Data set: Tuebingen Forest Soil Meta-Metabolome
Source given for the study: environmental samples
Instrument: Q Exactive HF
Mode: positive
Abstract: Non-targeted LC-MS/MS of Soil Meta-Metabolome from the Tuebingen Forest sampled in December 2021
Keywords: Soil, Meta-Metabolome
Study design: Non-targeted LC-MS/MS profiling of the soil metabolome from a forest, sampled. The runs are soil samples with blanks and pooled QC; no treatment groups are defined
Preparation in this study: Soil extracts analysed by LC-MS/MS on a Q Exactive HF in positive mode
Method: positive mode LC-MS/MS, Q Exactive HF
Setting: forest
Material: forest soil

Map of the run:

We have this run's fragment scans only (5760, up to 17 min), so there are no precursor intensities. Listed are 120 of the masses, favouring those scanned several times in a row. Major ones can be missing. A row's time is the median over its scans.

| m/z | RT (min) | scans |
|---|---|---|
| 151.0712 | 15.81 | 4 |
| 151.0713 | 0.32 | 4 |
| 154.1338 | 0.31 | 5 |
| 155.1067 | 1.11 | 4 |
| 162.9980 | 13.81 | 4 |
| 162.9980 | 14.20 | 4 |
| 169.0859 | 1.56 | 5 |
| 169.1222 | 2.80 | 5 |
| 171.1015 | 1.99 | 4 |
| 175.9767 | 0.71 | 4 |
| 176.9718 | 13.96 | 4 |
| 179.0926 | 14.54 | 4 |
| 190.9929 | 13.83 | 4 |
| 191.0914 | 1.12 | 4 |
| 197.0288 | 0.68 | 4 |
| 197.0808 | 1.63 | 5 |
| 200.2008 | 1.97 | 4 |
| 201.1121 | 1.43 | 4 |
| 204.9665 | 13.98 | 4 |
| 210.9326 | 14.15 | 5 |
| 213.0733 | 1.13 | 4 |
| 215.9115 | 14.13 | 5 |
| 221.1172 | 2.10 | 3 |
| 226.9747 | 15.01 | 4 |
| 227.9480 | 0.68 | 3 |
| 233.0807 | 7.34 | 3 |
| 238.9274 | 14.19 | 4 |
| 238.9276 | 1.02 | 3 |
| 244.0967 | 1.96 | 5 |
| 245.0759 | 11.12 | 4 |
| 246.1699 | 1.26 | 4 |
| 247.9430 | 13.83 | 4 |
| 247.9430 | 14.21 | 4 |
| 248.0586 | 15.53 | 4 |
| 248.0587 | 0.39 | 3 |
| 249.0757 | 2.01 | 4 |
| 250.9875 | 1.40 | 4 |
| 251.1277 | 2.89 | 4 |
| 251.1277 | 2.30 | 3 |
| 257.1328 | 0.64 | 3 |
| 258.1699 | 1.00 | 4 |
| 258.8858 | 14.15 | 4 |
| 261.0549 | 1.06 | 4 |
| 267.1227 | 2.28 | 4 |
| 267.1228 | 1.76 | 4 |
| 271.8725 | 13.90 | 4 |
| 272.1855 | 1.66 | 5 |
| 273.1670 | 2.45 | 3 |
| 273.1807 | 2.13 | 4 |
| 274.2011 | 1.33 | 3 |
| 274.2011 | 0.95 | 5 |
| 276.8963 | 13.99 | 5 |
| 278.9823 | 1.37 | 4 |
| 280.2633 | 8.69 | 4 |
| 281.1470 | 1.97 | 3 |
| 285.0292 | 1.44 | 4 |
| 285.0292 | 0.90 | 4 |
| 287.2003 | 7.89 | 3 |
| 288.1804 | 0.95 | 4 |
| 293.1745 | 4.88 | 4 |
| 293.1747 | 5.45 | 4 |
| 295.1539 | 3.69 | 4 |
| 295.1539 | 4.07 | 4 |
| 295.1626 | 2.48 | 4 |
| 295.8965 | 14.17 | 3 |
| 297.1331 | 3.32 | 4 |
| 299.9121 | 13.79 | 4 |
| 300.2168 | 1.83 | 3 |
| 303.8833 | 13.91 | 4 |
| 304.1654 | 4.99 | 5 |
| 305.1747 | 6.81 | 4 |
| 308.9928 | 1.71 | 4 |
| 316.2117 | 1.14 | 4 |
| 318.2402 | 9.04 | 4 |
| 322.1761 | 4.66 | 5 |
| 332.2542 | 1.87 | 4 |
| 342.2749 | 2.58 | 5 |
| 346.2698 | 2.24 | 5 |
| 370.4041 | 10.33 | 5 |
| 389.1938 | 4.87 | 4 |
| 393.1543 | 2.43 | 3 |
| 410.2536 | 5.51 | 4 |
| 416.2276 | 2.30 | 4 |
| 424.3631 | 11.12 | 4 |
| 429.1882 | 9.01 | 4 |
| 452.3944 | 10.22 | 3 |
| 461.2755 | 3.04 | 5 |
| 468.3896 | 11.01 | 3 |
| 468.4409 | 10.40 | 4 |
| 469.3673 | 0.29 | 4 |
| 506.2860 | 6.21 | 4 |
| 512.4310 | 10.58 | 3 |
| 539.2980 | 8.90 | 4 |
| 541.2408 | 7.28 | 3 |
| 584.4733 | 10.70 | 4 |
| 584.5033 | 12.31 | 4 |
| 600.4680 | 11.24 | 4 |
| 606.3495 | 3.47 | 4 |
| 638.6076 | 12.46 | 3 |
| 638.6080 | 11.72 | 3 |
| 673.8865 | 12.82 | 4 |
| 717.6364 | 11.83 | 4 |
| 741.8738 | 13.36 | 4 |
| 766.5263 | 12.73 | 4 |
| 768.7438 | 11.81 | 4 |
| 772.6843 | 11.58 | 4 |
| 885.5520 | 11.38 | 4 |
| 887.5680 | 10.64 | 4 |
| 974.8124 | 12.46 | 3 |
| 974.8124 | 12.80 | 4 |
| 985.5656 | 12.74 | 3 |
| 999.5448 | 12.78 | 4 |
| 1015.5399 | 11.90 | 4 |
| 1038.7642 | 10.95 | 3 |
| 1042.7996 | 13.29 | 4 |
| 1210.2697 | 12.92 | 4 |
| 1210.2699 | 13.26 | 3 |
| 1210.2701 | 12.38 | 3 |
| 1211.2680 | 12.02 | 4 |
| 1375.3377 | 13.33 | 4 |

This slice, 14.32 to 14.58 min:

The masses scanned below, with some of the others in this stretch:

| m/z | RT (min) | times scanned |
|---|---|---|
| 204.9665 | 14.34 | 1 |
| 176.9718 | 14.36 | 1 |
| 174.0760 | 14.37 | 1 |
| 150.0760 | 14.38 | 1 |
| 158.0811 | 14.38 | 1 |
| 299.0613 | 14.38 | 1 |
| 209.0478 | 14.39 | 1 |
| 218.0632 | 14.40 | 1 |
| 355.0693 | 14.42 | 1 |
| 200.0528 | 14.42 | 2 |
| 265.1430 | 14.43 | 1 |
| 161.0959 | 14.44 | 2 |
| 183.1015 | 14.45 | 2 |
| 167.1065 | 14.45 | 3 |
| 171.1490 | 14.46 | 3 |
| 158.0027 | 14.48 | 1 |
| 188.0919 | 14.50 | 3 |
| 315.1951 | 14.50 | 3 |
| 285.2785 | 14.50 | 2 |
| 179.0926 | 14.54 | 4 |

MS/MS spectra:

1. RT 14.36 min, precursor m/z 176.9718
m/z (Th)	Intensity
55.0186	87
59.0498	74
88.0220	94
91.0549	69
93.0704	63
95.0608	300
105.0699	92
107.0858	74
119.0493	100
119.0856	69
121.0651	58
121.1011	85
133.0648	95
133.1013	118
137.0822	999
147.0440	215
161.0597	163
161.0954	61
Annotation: Likely iron adduct ion: FeC4H6N2ONa+. A better scan would help confirm this. Estimated probability 0.93.

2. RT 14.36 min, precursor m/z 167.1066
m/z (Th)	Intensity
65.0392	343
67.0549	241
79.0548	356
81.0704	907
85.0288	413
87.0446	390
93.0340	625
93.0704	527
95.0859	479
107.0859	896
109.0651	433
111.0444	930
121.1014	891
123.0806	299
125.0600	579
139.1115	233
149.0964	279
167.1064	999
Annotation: Neutral losses: CO to 139.1115, C3H6 to 125.0600, C4H8 to 111.0444, C2H4O2 to 107.0859. By mass alone: 125.0600 C7H9O2+, 111.0444 C6H7O2+, 107.0859 C8H11+, 93.0340 C6H5O+, 81.0704 C6H9+. No formula scored well. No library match.

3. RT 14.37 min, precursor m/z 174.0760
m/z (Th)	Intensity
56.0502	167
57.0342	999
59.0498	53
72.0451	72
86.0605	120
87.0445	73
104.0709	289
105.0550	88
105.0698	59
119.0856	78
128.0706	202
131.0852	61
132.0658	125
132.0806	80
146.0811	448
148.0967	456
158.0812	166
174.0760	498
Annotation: Ion formula C7H12NO4+; adduct and structure open. Estimated probability 0.98.

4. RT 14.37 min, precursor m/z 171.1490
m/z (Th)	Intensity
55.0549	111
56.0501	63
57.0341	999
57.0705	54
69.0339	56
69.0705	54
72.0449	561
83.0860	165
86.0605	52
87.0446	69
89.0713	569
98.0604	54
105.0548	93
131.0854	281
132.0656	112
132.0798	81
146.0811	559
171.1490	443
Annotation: Assigned ions: 89.0713 C3H9N2O+, 72.0449 C3H6NO+, 57.0341 C3H5O+. Ion C9H19N2O+, likely [M+H]+ of C9H18N2O; structure open. Estimated probability 0.74.

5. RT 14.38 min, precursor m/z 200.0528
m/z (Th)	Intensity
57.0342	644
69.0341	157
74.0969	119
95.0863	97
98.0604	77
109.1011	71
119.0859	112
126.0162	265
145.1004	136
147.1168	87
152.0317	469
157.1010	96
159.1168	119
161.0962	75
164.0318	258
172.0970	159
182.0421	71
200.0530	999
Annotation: Neutral losses: H2O to 182.0421, 2 H2O to 164.0318. By mass alone: 98.0604 C5H8NO+, 69.0341 C4H5O+. No formula scored well. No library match.

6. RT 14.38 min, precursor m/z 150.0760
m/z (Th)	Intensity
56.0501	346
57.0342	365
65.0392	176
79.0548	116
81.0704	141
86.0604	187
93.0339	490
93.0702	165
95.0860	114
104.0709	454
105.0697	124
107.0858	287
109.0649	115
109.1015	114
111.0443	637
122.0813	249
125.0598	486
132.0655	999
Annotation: Neutral losses: H2O to 132.0655, CO to 122.0813, CH2O2 to 104.0709, CH2O2 + H2O to 86.0604. Assigned product ions: 132.0655 C5H10NO3+, 122.0813 C4H12NO3+, 104.0709 C4H10NO2+, 86.0604 C4H8NO+, 57.0342 C3H5O+, 56.0501 C3H6N+. Ion C5H12NO4+, likely [M+H]+ of C5H11NO4; structure open.

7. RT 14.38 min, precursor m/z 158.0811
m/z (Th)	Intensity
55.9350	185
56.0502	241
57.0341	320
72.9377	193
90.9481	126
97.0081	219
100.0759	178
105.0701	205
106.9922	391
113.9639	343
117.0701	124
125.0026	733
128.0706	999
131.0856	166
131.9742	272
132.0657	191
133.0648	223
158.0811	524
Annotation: Neutral losses: CH2O to 128.0706. Ion formula C7H12NO3+; adduct and structure open. A better scan would help confirm this.

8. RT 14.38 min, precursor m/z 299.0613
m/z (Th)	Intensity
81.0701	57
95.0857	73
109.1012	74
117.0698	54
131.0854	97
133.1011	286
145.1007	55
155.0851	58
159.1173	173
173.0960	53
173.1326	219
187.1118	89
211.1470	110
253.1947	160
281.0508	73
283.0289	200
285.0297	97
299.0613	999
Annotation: Neutral losses: H2O to 281.0508. By mass alone: 95.0857 C7H11+, 81.0701 C6H9+. No formula scored well. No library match.

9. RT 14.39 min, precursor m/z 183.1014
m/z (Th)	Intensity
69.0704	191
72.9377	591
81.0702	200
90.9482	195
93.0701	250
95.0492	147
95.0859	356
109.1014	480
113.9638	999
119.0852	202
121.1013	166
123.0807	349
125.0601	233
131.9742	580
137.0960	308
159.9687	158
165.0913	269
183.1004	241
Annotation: Neutral losses: H2O to 165.0913, CH2O2 to 137.0960, CH2O2 + H2O to 119.0852, C2H2O3 to 109.1014. Best ion formula, uncertain: C10H15O3+. Estimated probability 0.78.

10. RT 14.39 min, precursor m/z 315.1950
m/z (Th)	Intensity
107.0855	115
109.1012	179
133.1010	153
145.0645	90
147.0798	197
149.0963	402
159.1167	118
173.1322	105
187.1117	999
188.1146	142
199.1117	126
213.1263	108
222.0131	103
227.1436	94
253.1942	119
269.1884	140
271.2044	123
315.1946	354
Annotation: Assigned product ions: 199.1117 C14H15O+, 187.1117 C13H15O+, 109.1012 C8H13+. Ion formula C20H27O3+; adduct and structure open. Estimated probability 1.00.
Structure candidates for C20H26O3 [M+H]+, most likely first: CC(C)c1ccc2c(c1)C(=O)CC1C(C)(C(=O)O)CCCC21C: 0.15 | none of these: 0.85

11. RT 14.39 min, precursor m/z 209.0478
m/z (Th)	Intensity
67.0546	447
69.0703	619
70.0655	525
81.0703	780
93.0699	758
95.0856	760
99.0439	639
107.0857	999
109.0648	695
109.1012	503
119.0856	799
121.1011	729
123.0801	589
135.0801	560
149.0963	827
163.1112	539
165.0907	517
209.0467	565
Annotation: Reads as siloxane background ion. A better scan would help confirm this. Estimated probability 0.93.

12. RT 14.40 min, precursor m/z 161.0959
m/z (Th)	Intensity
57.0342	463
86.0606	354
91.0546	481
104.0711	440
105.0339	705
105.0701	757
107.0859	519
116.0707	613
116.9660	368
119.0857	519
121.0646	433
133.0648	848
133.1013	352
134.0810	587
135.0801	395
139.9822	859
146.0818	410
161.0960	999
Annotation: Neutral losses: C2H4 to 133.0648, C2H2O to 119.0857, C4H8 to 105.0339. Peaks explained: 133.0648 C9H9O+, 119.0857 C9H11+, 107.0859 C8H11+, 105.0701 C8H9+, 105.0339 C7H5O+, 91.0546 C7H7+. Ion formula C11H13O+; adduct and structure open. Estimated probability 0.91.

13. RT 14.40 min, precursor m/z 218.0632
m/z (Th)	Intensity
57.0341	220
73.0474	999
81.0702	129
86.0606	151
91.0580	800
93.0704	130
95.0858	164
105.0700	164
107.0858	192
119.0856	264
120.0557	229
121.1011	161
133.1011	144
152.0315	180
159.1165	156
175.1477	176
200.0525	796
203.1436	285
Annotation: Neutral losses: H2O to 200.0525. Ion formula C6H13NNaO6+; adduct and structure open. Another ion of the same compound would help confirm this. Much of the strong signal is not assigned to this ion.

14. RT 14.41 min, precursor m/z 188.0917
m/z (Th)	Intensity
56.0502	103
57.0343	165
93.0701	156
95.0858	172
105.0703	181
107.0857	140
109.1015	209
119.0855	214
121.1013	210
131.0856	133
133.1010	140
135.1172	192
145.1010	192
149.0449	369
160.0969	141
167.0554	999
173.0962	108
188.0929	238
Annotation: Neutral losses: CO to 160.0969, C5H8O4 to 56.0502. Best ion formula, uncertain: C8H14NO4+. A better scan would help confirm this. Much of the strong signal is not assigned to this ion.

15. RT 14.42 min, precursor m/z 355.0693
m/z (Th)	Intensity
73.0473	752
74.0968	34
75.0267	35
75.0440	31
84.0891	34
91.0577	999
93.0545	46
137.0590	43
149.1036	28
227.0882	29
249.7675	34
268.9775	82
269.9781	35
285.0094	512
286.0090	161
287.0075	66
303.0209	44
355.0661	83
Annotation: Reads as siloxane background ion. Estimated probability 0.95.

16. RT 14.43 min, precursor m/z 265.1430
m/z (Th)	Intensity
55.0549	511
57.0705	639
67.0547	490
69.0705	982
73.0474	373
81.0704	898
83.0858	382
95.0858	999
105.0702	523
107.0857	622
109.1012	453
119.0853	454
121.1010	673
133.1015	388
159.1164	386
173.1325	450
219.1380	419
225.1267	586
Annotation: Fragments: 107.0857 C8H11+, 105.0702 C8H9+, 95.0858 C7H11+, 81.0704 C6H9+, 69.0705 C5H9+, 57.0705 C4H9+. Ion formula C15H21O4+; adduct and structure open. Estimated probability 1.00.

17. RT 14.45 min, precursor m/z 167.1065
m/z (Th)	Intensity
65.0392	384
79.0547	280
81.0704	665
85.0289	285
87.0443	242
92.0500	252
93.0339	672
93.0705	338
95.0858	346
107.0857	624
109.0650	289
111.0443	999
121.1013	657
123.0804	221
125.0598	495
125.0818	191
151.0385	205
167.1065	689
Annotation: Fragments: 111.0443 C6H7O2+, 107.0857 C8H11+, 93.0339 C6H5O+, 81.0704 C6H9+. Ion C10H15O2+, likely [M+H]+ of C10H14O2; structure open. Estimated probability 0.91.

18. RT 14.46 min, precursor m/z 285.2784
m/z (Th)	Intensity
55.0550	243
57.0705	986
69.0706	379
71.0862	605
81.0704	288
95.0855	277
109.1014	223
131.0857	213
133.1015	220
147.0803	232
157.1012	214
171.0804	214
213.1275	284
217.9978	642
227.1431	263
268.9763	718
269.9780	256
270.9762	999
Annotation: Fragments: 71.0862 C5H11+, 57.0705 C4H9+. Ion C18H37O2+, likely [M+H]+ of C18H36O2; structure open.

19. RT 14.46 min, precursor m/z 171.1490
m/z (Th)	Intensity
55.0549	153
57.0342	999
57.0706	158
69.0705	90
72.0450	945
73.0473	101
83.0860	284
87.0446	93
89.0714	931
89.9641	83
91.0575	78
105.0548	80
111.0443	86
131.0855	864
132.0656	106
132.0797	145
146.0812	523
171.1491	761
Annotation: Peaks explained: 89.0714 C3H9N2O+, 72.0450 C3H6NO+, 57.0342 C3H5O+. Ion C9H19N2O+, likely [M+H]+ of C9H18N2O; structure open. Estimated probability 0.74.

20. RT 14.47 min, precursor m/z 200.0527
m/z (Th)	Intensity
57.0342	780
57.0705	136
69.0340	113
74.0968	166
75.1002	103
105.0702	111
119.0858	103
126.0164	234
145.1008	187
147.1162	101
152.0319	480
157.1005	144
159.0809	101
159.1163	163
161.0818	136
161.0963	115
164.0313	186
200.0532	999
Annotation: Neutral losses: 2 H2O to 164.0313. By mass alone: 69.0340 C4H5O+. No formula scored well. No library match.

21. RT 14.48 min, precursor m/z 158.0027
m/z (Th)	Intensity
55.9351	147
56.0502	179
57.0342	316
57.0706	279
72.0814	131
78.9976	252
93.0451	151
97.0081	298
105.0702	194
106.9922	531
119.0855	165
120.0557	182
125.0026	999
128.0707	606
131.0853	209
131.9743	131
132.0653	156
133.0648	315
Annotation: No formula scored well. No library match.

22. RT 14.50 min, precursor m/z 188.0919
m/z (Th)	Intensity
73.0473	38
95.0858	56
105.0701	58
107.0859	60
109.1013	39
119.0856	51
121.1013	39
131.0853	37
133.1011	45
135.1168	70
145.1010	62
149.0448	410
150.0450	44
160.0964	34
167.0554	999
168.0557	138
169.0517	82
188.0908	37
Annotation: Reads as siloxane background ion. Estimated probability 0.95.

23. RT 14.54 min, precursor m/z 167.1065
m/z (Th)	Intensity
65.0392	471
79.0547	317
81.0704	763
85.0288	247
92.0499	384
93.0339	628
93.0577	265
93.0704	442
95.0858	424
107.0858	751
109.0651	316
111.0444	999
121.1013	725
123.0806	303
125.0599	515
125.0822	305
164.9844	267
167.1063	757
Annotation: Ion formula C10H15O2+; adduct and structure open. Estimated probability 1.00.

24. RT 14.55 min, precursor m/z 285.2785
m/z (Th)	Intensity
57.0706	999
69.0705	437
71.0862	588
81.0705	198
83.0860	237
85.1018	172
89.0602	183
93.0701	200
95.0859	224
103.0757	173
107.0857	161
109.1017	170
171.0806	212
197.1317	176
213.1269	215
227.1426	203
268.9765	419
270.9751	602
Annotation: Fragment formulas: 71.0862 C5H11+, 69.0705 C5H9+, 57.0706 C4H9+. Ion C18H37O2+, likely [M+H]+ of C18H36O2; structure open. Estimated probability 0.93.

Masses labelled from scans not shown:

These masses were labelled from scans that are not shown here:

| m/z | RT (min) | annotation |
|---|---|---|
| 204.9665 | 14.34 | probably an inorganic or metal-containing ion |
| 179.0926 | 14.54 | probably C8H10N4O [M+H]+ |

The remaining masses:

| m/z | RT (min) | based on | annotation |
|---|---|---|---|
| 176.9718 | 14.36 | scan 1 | probably an iron adduct ion |
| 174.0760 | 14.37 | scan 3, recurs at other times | C7H12NO4+ (perhaps background, or a peak's tail) |
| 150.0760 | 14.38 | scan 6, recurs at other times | probably C5H11NO4 [M+H]+ (perhaps background, or a peak's tail) |
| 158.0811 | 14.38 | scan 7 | probably C7H12NO3+ |
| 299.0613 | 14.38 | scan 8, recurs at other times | not assigned (perhaps background, or a peak's tail) |
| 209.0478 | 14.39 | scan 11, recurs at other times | probably a siloxane background ion (perhaps background, or a peak's tail) |
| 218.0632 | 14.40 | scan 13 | probably C6H13NNaO6+ (the spectrum may be mixed) |
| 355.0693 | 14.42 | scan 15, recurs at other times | probably a siloxane background ion (perhaps background, or a peak's tail) |
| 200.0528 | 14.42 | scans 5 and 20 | not assigned |
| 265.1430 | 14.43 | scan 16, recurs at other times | C15H21O4+ (perhaps background, or a peak's tail) |
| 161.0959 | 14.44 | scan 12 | C11H13O+ |
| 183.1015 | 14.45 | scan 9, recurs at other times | tentatively C10H15O3+ (perhaps background, or a peak's tail) |
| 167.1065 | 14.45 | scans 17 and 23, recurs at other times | probably C10H14O2 [M+H]+ (perhaps background, or a peak's tail) |
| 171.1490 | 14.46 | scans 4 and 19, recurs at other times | probably C9H18N2O [M+H]+ (perhaps background, or a peak's tail) |
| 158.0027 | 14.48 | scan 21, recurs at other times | not assigned (perhaps background, or a peak's tail) |
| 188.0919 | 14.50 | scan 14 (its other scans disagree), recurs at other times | tentatively C8H14NO4+ (the spectrum may be mixed) (perhaps background, or a peak's tail) |
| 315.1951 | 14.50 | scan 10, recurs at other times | C20H27O3+ (perhaps background, or a peak's tail) |
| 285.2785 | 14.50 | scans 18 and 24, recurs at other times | probably C18H36O2 [M+H]+ (perhaps background, or a peak's tail) |